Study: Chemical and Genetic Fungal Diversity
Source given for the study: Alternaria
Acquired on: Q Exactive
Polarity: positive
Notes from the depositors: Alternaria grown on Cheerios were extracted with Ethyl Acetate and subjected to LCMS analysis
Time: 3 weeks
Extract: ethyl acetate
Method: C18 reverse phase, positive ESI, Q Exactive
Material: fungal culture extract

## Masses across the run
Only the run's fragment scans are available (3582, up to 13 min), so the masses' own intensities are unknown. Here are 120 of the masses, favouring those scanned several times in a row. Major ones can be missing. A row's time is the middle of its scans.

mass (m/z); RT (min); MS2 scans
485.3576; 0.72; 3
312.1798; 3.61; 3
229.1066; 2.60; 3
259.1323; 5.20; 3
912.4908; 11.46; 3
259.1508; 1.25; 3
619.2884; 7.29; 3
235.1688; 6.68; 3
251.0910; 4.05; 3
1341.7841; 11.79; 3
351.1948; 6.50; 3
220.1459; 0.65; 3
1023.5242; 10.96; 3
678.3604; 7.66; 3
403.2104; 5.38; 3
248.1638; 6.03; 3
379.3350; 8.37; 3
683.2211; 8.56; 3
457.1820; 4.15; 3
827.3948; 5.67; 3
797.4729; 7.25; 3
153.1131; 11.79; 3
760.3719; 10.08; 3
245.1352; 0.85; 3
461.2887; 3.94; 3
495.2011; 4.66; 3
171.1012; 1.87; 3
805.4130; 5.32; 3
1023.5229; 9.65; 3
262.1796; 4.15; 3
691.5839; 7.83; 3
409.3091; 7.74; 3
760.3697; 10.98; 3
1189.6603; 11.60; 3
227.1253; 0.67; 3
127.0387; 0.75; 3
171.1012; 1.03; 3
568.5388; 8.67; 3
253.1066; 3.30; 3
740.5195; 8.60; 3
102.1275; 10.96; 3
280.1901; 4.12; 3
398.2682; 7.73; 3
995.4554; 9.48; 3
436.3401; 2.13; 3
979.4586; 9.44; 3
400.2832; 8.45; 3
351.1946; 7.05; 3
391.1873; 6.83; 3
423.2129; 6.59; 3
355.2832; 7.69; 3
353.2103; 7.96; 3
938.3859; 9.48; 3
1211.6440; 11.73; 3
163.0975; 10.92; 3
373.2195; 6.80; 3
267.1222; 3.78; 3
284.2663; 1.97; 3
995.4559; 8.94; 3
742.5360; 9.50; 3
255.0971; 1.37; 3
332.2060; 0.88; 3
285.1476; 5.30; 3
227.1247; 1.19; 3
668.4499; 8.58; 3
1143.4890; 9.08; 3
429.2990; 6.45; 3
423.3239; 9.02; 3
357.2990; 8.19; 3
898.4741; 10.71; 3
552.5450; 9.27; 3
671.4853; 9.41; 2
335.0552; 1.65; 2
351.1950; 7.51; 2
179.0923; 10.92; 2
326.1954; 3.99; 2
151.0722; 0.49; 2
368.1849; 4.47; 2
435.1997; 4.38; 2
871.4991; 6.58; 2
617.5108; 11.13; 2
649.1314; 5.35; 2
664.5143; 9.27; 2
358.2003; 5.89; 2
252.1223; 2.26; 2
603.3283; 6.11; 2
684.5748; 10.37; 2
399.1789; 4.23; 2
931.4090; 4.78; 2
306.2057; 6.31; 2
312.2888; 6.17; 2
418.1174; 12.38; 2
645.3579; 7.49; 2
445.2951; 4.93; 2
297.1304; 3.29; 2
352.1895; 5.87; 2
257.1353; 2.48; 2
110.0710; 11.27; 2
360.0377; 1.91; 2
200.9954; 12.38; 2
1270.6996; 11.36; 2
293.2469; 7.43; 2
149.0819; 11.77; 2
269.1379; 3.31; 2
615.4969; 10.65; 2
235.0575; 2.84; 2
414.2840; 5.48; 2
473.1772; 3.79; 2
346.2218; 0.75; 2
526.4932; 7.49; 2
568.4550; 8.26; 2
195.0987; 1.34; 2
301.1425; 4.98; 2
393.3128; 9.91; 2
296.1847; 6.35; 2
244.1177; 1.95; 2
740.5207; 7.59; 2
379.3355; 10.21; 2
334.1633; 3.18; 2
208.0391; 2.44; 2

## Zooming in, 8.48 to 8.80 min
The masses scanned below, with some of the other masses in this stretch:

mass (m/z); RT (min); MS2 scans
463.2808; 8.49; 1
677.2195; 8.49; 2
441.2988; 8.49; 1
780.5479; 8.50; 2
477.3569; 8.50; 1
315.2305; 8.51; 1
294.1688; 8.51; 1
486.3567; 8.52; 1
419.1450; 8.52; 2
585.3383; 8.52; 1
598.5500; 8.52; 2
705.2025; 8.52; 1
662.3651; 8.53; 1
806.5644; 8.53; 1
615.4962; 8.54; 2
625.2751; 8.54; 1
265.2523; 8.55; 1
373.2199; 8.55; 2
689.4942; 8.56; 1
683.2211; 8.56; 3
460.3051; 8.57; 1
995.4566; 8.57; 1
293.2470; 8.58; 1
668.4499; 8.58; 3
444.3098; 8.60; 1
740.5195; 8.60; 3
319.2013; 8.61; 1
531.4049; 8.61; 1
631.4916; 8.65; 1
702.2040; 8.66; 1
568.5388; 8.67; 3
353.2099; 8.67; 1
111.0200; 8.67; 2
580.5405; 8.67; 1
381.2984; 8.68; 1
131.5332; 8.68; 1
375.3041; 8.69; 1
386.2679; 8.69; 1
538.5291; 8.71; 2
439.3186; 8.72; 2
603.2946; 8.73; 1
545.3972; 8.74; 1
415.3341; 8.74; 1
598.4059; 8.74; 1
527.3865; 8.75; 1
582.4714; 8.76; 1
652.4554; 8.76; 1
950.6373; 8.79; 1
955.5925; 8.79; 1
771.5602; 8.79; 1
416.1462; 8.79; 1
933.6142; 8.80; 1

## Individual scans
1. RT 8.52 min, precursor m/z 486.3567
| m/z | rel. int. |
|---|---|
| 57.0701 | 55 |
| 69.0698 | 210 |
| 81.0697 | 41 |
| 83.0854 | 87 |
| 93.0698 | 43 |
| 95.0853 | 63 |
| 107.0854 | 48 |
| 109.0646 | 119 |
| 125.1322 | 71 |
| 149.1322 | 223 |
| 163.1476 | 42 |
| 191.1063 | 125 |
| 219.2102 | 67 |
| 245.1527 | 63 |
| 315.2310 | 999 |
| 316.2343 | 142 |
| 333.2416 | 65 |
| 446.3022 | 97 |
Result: Tentative composition C30H48NO4+. Another ion of the same compound would help confirm this. Confidence 0.65.
Assigned peaks: 57.0701: C4H9+; 69.0698: C5H9+; 81.0697: C6H9+; 83.0854: C6H11+; 93.0698: C7H9+; 95.0853: C7H11+; 107.0854: C8H11+; 109.0646: C7H9O+; 125.1322: C9H17+; 149.1322: C11H17+; 163.1476: C12H19+; 191.1063: C12H15O2+; 219.2102: C16H27+; 245.1527: C16H21O2+; 315.2310: C21H31O2+; 333.2416: C21H33O3+

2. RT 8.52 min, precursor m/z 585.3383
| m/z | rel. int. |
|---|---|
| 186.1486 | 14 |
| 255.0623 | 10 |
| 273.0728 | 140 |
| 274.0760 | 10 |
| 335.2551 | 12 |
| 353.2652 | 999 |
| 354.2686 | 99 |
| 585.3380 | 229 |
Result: Tentative composition C32H50NaO8+. Confidence 0.85.
Assigned peaks: 273.0728: C13H14NaO5+; 353.2652: C19H38NaO4+; 585.3380: precursor

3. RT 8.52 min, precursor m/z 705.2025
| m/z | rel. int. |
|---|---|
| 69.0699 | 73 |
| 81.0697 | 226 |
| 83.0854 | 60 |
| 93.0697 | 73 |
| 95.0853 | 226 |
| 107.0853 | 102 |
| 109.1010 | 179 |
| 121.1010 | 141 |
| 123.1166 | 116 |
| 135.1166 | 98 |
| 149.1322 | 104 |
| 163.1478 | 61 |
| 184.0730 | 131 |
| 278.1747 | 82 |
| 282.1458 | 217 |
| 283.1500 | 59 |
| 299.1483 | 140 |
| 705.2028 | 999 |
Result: Formula candidates: C21H41N2O24+, score 0.12. Low-mass fragments fit 163.1478 C12H19+, 149.1322 C11H17+, 135.1166 C10H15+, 123.1166 C9H15+, 121.1010 C9H13+, 109.1010 C8H13+, 107.0853 C8H11+, 95.0853 C7H11+, 93.0697 C7H9+, 83.0854 C6H11+, 81.0697 C6H9+, 69.0699 C5H9+.

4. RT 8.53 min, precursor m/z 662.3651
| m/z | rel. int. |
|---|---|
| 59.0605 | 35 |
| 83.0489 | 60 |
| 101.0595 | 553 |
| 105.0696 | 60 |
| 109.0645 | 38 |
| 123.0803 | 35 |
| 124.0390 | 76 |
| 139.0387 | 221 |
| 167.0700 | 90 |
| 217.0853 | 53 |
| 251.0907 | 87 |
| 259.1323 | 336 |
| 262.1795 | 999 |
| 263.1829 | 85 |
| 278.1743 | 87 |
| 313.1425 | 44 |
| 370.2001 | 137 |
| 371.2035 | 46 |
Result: Low-mass fragments fit 139.0387 C7H7O3+, 124.0390 C6H6NO2+, 105.0696 C8H9+, 101.0595 C5H9O2+, 83.0489 C5H7O+.

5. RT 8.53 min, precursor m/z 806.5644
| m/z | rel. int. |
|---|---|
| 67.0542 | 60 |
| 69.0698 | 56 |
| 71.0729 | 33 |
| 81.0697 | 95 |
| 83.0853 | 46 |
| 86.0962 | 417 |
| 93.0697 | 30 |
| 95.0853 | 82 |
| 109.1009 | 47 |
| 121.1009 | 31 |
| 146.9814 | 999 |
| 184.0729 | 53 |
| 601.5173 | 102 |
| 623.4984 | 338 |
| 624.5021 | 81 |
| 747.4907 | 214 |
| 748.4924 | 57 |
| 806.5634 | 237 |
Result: Likely formula C44H82NO8P ([M+Na]+, ion C44H82NNaO8P+). Confidence 0.84. Likely class: Glycerophospholipids.
Assigned peaks: 67.0542: C5H7+; 69.0698: C5H9+; 81.0697: C6H9+; 83.0853: C6H11+; 86.0962: C5H12N+; 95.0853: C7H11+; 109.1009: C8H13+; 146.9814: C2H5NaO4P+; 747.4907: C41H73NaO8P+; 806.5634: precursor

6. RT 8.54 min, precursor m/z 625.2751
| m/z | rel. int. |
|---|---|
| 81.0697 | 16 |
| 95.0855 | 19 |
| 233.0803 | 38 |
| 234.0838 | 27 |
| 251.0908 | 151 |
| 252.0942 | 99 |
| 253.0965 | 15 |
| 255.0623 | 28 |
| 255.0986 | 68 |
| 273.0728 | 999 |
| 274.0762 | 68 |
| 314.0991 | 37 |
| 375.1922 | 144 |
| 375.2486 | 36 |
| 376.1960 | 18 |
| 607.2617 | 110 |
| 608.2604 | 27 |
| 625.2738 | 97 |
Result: Unknown.

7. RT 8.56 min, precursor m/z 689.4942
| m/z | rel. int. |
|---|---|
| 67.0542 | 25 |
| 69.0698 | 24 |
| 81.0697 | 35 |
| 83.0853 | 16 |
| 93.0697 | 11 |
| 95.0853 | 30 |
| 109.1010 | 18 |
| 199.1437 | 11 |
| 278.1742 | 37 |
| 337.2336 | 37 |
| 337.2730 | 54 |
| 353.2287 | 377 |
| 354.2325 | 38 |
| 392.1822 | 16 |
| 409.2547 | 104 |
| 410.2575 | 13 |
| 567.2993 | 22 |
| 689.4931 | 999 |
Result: Tentative composition C39H70NaO8+. Another ion of the same compound would help confirm this. Confidence 0.62.
Assigned peaks: 67.0542: C5H7+; 69.0698: C5H9+; 81.0697: C6H9+; 83.0853: C6H11+; 95.0853: C7H11+; 109.1010: C8H13+; 337.2336: C18H34NaO4+; 337.2730: C21H37O3+; 353.2287: C18H34NaO5+; 409.2547: C21H38NaO6+; 689.4931: precursor

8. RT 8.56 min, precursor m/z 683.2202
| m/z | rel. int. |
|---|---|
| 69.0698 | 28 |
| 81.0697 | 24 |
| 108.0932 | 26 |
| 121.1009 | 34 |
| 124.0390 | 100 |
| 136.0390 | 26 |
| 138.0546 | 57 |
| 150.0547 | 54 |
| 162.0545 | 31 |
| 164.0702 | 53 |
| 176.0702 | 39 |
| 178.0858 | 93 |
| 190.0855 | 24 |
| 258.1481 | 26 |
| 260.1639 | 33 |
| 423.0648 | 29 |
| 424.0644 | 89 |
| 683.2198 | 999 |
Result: Low-mass fragments fit 138.0546 C7H8NO2+, 124.0390 C6H6NO2+, 121.1009 C9H13+, 81.0697 C6H9+, 69.0698 C5H9+.

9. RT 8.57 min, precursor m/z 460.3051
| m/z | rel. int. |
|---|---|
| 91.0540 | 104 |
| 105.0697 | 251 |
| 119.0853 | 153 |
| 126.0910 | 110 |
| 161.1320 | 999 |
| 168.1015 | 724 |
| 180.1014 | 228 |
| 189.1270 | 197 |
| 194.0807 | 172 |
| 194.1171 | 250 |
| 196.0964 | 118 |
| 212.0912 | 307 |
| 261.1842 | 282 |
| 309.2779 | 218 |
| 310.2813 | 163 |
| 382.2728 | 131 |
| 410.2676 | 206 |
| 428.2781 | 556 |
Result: Likely formula C27H41NO5 ([M+H]+, ion C27H42NO5+). Confidence 0.88.
Assigned peaks: 91.0540: C7H7+; 105.0697: C8H9+; 119.0853: C9H11+; 126.0910: C7H12NO+; 161.1320: C12H17+; 168.1015: C9H14NO2+; 180.1014: C10H14NO2+; 189.1270: C13H17O+; 194.0807: C10H12NO3+; 194.1171: C11H16NO2+; 196.0964: C10H14NO3+; 212.0912: C10H14NO4+; 261.1842: C17H25O2+; 309.2779: C20H37O2+; 382.2728: C25H36NO2+; 410.2676: C26H36NO3+; 428.2781: C26H38NO4+

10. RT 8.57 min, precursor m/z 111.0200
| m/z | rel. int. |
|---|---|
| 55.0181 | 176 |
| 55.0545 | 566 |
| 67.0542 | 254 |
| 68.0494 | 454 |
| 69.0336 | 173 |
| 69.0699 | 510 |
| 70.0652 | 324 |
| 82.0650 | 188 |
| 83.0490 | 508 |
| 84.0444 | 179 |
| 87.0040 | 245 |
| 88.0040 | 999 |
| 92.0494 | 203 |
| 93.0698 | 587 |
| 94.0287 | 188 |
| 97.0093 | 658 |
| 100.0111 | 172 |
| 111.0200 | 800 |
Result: Low-mass fragments fit 55.0181 C3H3O+.

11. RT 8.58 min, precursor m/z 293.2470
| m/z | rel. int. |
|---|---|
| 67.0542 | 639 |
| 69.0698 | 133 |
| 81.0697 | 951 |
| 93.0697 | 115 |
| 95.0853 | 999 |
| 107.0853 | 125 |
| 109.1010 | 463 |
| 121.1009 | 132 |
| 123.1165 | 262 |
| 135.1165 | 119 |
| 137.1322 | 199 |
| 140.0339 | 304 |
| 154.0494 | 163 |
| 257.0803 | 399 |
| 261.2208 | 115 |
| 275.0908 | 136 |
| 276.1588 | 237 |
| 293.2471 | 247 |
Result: A weak lead: FA 18:3 methyl ester, C19H32O2, [M+H]+. Confidence 0.82.
Assigned peaks: 67.0542: C5H7+; 69.0698: C5H9+; 81.0697: C6H9+; 93.0697: C7H9+; 95.0853: C7H11+; 107.0853: C8H11+; 109.1010: C8H13+; 121.1009: C9H13+; 123.1165: C9H15+; 135.1165: C10H15+; 137.1322: C10H17+; 261.2208: C18H29O+; 293.2471: precursor

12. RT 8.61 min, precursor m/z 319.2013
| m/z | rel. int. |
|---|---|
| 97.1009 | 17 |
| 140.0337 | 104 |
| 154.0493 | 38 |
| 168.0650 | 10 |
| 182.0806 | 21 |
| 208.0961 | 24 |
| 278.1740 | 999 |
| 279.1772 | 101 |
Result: Formula candidates: C18H27N2O3+, score 0.80. The first would be C18H26N2O3 as [M+H]+. Assuming C18H27N2O3+: assigned product ions: 278.1740 C16H24NO3+, 140.0337 C6H6NO3+.

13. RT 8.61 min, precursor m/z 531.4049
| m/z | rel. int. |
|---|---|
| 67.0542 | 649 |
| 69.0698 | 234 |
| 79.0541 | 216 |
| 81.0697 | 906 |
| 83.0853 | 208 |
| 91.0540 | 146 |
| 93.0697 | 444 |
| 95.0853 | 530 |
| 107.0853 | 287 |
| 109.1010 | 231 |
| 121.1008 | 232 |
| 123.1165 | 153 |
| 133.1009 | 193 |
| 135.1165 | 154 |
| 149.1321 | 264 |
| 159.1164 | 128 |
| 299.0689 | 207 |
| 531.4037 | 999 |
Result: Ion formula C33H55O5+; adduct and structure open. Confidence 0.99.
Assigned peaks: 67.0542: C5H7+; 69.0698: C5H9+; 79.0541: C6H7+; 81.0697: C6H9+; 83.0853: C6H11+; 91.0540: C7H7+; 93.0697: C7H9+; 95.0853: C7H11+; 107.0853: C8H11+; 109.1010: C8H13+; 121.1008: C9H13+; 123.1165: C9H15+; 133.1009: C10H13+; 135.1165: C10H15+; 149.1321: C11H17+; 159.1164: C12H15+; 531.4037: precursor

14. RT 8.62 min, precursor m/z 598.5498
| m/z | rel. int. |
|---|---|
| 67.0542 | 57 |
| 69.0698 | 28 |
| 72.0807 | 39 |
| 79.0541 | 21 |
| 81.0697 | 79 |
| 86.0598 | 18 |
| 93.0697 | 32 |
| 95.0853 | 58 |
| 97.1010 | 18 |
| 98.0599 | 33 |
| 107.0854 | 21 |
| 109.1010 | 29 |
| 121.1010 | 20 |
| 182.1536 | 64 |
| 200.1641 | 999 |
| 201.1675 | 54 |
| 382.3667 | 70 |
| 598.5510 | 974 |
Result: Tentative composition C35H72N3O4+. Confidence 0.50.
Assigned peaks: 67.0542: C5H7+; 81.0697: C6H9+; 95.0853: C7H11+; 182.1536: C11H20NO+; 200.1641: C11H22NO2+; 382.3667: C24H48NO2+; 598.5510: precursor

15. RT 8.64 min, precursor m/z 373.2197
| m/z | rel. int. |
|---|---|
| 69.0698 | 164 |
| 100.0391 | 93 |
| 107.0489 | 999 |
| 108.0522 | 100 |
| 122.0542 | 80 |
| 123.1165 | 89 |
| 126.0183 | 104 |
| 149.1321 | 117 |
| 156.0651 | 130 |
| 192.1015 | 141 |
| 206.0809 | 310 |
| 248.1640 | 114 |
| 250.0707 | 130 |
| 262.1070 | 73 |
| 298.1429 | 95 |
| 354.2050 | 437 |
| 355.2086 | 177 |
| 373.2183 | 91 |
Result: Low-mass fragments fit 156.0651 C7H10NO3+, 149.1321 C11H17+, 126.0183 C5H4NO3+, 123.1165 C9H15+, 107.0489 C7H7O+, 100.0391 C4H6NO2+, 69.0698 C5H9+.

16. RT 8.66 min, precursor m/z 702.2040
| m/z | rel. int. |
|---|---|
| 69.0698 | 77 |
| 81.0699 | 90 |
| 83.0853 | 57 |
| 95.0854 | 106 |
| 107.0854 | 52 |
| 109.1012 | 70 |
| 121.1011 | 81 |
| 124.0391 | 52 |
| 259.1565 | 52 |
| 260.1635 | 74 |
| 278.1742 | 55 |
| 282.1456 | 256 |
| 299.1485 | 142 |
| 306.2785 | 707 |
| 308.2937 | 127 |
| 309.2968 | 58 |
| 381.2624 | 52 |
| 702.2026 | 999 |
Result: Formula candidates: C24H41NNaO21+, score 0.15. Low-mass fragments fit 124.0391 C6H6NO2+, 121.1011 C9H13+, 109.1012 C8H13+, 107.0854 C8H11+, 95.0854 C7H11+, 83.0853 C6H11+, 81.0699 C6H9+, 69.0698 C5H9+.

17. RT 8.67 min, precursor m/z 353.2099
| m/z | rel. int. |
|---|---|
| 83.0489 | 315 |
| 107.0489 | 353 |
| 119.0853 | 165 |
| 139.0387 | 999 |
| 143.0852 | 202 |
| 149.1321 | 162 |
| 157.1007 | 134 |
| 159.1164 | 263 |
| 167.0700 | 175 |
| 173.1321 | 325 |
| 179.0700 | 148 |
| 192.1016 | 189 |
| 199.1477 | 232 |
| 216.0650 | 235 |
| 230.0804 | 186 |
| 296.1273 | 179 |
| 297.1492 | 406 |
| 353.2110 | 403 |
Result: Likely formula C23H28O3 ([M+H]+, ion C23H29O3+). Confidence 0.76.
Structure candidates for C23H28O3 [M+H]+, most likely first: Citreoviripyrone A, COc1cc(=O)oc(C=CC=CC2C(C)C3(C)C=C(C)C=C(C)C23)c1C, p=0.20; Citreomontanin, CC=C(C)C=C(C)C=C(C)C=CC=CC=Cc1oc(=O)cc(OC)c1C, p=0.18; something else, p=0.62
Assigned peaks: 83.0489: C5H7O+; 107.0489: C7H7O+; 119.0853: C9H11+; 139.0387: C7H7O3+; 143.0852: C11H11+; 149.1321: C11H17+; 157.1007: C12H13+; 159.1164: C12H15+; 167.0700: C9H11O3+; 173.1321: C13H17+; 179.0700: C10H11O3+; 199.1477: C15H19+; 353.2110: precursor

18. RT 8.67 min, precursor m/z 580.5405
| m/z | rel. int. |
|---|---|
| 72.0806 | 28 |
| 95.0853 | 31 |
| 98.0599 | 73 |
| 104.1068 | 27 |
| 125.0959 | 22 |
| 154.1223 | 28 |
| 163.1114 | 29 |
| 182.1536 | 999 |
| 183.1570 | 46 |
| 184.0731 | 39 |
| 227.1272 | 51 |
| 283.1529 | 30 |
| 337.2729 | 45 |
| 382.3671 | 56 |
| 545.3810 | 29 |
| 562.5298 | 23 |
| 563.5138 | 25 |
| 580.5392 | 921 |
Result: Formula candidates: C35H70N3O3+, score 0.67. The first would be C35H69N3O3 as [M+H]+. Assuming C35H70N3O3+: peaks explained: 382.3671 C24H48NO2+, 337.2729 C21H37O3+, 182.1536 C11H20NO+, 98.0599 C5H8NO+.

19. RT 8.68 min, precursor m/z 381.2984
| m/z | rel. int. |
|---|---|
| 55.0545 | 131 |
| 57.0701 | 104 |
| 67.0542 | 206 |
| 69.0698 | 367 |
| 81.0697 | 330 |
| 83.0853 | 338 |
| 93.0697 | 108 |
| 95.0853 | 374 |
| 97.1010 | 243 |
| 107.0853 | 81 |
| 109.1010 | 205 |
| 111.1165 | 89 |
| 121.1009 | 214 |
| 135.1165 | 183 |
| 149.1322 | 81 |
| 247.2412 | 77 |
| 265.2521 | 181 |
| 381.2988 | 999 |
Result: Ion formula C23H41O4+; adduct and structure open. Confidence 1.00. Likely class: Glycerolipids.
Assigned peaks: 55.0545: C4H7+; 57.0701: C4H9+; 67.0542: C5H7+; 69.0698: C5H9+; 81.0697: C6H9+; 83.0853: C6H11+; 93.0697: C7H9+; 95.0853: C7H11+; 97.1010: C7H13+; 107.0853: C8H11+; 109.1010: C8H13+; 111.1165: C8H15+; 121.1009: C9H13+; 135.1165: C10H15+; 149.1322: C11H17+; 247.2412: C18H31+; 265.2521: C18H33O+; 381.2988: precursor

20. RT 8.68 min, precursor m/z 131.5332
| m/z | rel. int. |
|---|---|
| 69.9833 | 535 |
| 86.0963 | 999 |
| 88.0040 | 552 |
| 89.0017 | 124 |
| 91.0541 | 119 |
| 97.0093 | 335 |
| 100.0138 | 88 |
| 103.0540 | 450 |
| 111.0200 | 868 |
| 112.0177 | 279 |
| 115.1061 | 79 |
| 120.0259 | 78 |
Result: No annotation.

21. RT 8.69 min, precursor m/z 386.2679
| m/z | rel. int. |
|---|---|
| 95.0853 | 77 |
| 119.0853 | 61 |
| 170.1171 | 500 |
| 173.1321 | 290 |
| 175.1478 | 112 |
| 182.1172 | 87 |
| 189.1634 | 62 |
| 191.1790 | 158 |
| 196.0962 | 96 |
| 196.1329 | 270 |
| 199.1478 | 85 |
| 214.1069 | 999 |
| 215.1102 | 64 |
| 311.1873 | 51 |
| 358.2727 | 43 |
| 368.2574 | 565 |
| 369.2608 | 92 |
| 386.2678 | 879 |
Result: Likely formula C24H35NO3 ([M+H]+, ion C24H36NO3+). Confidence 0.92.
Assigned peaks: 95.0853: C7H11+; 119.0853: C9H11+; 170.1171: C9H16NO2+; 173.1321: C13H17+; 175.1478: C13H19+; 182.1172: C10H16NO2+; 189.1634: C14H21+; 191.1790: C14H23+; 196.0962: C10H14NO3+; 196.1329: C11H18NO2+; 199.1478: C15H19+; 358.2727: C23H36NO2+; 368.2574: C24H34NO2+; 386.2678: precursor

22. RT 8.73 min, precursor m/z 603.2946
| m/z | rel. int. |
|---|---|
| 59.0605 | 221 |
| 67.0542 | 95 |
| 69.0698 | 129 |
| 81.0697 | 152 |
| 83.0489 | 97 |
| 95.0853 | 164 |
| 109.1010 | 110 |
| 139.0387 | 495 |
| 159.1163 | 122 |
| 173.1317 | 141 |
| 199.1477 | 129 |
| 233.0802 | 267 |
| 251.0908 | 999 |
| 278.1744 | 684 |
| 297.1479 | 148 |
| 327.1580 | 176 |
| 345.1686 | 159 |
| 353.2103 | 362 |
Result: Low-mass fragments fit 173.1317 C13H17+, 159.1163 C12H15+, 139.0387 C7H7O3+, 109.1010 C8H13+, 95.0853 C7H11+, 83.0489 C5H7O+, 81.0697 C6H9+, 69.0698 C5H9+, 67.0542 C5H7+, 59.0605 C2H7N2+.

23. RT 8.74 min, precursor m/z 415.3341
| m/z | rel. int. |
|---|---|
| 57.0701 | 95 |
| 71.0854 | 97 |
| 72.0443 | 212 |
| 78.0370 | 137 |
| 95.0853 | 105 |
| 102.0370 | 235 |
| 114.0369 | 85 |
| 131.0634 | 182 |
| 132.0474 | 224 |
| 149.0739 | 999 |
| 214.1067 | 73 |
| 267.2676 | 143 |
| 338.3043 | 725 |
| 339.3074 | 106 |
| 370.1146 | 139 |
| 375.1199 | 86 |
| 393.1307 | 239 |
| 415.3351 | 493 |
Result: Tentative composition C23H47N2O2S+. Confidence 0.68.
Structure candidates for C23H46N2O2S [M+H]+, most likely first: CCCCCCCCCCCCCCCCCC(=O)NCCC(=O)NCCS (in silico), p=0.13; something else, p=0.87
Assigned peaks: 57.0701: C4H9+; 71.0854: C5H11+; 72.0443: C3H6NO+; 78.0370: C2H8NS+; 95.0853: C7H11+; 102.0370: C4H8NS+; 114.0369: C5H8NS+; 131.0634: C5H11N2S+; 132.0474: C5H10NOS+; 149.0739: C5H13N2OS+; 267.2676: C18H35O+; 338.3043: C21H40NO2+; 415.3351: precursor

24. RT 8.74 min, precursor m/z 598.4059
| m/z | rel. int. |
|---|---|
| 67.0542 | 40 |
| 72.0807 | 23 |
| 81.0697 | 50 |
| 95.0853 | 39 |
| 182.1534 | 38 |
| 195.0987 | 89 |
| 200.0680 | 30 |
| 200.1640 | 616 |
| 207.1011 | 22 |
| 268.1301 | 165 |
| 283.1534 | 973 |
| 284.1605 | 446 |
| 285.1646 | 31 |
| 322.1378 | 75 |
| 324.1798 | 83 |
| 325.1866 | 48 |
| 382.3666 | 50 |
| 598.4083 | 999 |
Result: Formula candidates: C34H57NNaO6+, score 0.10. Low-mass fragments fit 81.0697 C6H9+.

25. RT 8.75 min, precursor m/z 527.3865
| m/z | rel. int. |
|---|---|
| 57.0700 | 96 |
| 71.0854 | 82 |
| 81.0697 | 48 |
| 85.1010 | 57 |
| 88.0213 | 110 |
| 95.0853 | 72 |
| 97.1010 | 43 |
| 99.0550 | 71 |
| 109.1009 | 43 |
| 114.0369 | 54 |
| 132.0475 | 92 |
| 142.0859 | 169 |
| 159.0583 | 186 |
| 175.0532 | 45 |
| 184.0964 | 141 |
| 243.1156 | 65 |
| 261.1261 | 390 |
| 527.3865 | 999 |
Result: Tentative composition C29H55N2O4S+. Confidence 0.59.
Assigned peaks: 57.0700: C4H9+; 71.0854: C5H11+; 81.0697: C6H9+; 85.1010: C6H13+; 88.0213: C3H6NS+; 95.0853: C7H11+; 97.1010: C7H13+; 99.0550: C4H7N2O+; 109.1009: C8H13+; 114.0369: C5H8NS+; 132.0475: C5H10NOS+; 142.0859: C7H12NO2+; 159.0583: C6H11N2OS+; 184.0964: C9H14NO3+; 527.3865: precursor

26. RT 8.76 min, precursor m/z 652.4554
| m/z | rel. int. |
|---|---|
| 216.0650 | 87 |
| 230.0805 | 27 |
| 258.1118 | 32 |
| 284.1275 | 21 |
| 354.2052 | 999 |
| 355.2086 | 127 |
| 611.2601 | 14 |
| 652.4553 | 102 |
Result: Tentative composition C40H62NO6+. Confidence 0.72.
Assigned peaks: 216.0650: C12H10NO3+; 354.2052: C22H28NO3+; 652.4553: precursor

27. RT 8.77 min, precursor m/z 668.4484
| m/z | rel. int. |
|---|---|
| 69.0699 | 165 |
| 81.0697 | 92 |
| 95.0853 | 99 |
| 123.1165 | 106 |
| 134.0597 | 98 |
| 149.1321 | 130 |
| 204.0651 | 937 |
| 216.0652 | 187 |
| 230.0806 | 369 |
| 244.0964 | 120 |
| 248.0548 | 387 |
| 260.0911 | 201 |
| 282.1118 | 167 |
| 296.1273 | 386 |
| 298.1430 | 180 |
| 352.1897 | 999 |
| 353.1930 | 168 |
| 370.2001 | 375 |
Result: Tentative composition C40H62NO7+. Confidence 0.63.
Assigned peaks: 69.0699: C5H9+; 81.0697: C6H9+; 95.0853: C7H11+; 123.1165: C9H15+; 134.0597: C8H8NO+; 149.1321: C11H17+; 204.0651: C11H10NO3+; 216.0652: C12H10NO3+; 230.0806: C13H12NO3+; 244.0964: C14H14NO3+; 248.0548: C12H10NO5+; 260.0911: C14H14NO4+; 282.1118: C17H16NO3+; 296.1273: C18H18NO3+; 298.1430: C18H20NO3+; 352.1897: C22H26NO3+; 370.2001: C22H28NO4+

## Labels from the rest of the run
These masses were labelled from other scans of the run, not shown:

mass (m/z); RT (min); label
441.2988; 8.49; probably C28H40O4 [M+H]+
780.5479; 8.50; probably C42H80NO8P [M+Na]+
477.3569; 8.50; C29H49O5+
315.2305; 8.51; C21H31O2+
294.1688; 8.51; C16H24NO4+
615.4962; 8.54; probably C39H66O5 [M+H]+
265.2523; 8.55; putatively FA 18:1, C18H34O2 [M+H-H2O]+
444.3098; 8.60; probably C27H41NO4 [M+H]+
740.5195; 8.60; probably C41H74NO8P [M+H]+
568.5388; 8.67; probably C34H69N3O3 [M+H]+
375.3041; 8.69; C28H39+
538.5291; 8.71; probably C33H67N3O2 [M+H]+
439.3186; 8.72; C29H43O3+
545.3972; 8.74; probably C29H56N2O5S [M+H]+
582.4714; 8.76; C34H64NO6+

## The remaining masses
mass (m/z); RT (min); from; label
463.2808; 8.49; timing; probably [M+Na]+ of the molecule that gives 441.2988 (C28H40O4)
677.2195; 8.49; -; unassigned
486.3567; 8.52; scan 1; tentatively C30H48NO4+
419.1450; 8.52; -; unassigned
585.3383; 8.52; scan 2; tentatively C32H50NaO8+
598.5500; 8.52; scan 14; tentatively C35H72N3O4+
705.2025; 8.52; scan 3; unassigned
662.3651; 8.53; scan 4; unassigned
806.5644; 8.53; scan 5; probably C44H82NO8P [M+Na]+
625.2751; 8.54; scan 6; unassigned
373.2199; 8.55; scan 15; unassigned
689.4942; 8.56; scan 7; tentatively C39H70NaO8+
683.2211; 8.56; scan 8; unassigned
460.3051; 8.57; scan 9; probably C27H41NO5 [M+H]+
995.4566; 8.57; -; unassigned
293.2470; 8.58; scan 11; tentatively FA 18:3 methyl ester, C19H32O2 [M+H]+
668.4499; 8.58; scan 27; tentatively C40H62NO7+
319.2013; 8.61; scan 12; unassigned
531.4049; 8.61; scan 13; C33H55O5+
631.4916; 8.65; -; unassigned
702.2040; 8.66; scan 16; unassigned
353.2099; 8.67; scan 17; probably C23H28O3 [M+H]+
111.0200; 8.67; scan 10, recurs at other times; unassigned (perhaps background, or a peak's tail)
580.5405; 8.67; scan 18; unassigned
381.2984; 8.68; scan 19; C23H41O4+
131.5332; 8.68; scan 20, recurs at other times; unassigned (perhaps background, or a peak's tail)
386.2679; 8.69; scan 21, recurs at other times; probably C24H35NO3 [M+H]+ (perhaps background, or a peak's tail)
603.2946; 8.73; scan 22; unassigned
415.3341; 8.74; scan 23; tentatively C23H47N2O2S+
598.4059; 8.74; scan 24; unassigned
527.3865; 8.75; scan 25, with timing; probably [M+H-H2O]+ of the molecule that gives 545.3972 (C29H56N2O5S)
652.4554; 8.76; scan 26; tentatively C40H62NO6+
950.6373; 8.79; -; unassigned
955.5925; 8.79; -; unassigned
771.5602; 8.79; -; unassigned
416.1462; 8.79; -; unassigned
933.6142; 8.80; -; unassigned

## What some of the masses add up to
- At 8.49 min, 2 masses probably come from one molecule, C28H40O4: 441.2988 [M+H]+ and 463.2808 [M+Na]+.
- At 8.74 min, 2 masses probably come from one molecule, C29H56N2O5S: 545.3972 [M+H]+ and 527.3865 [M+H-H2O]+.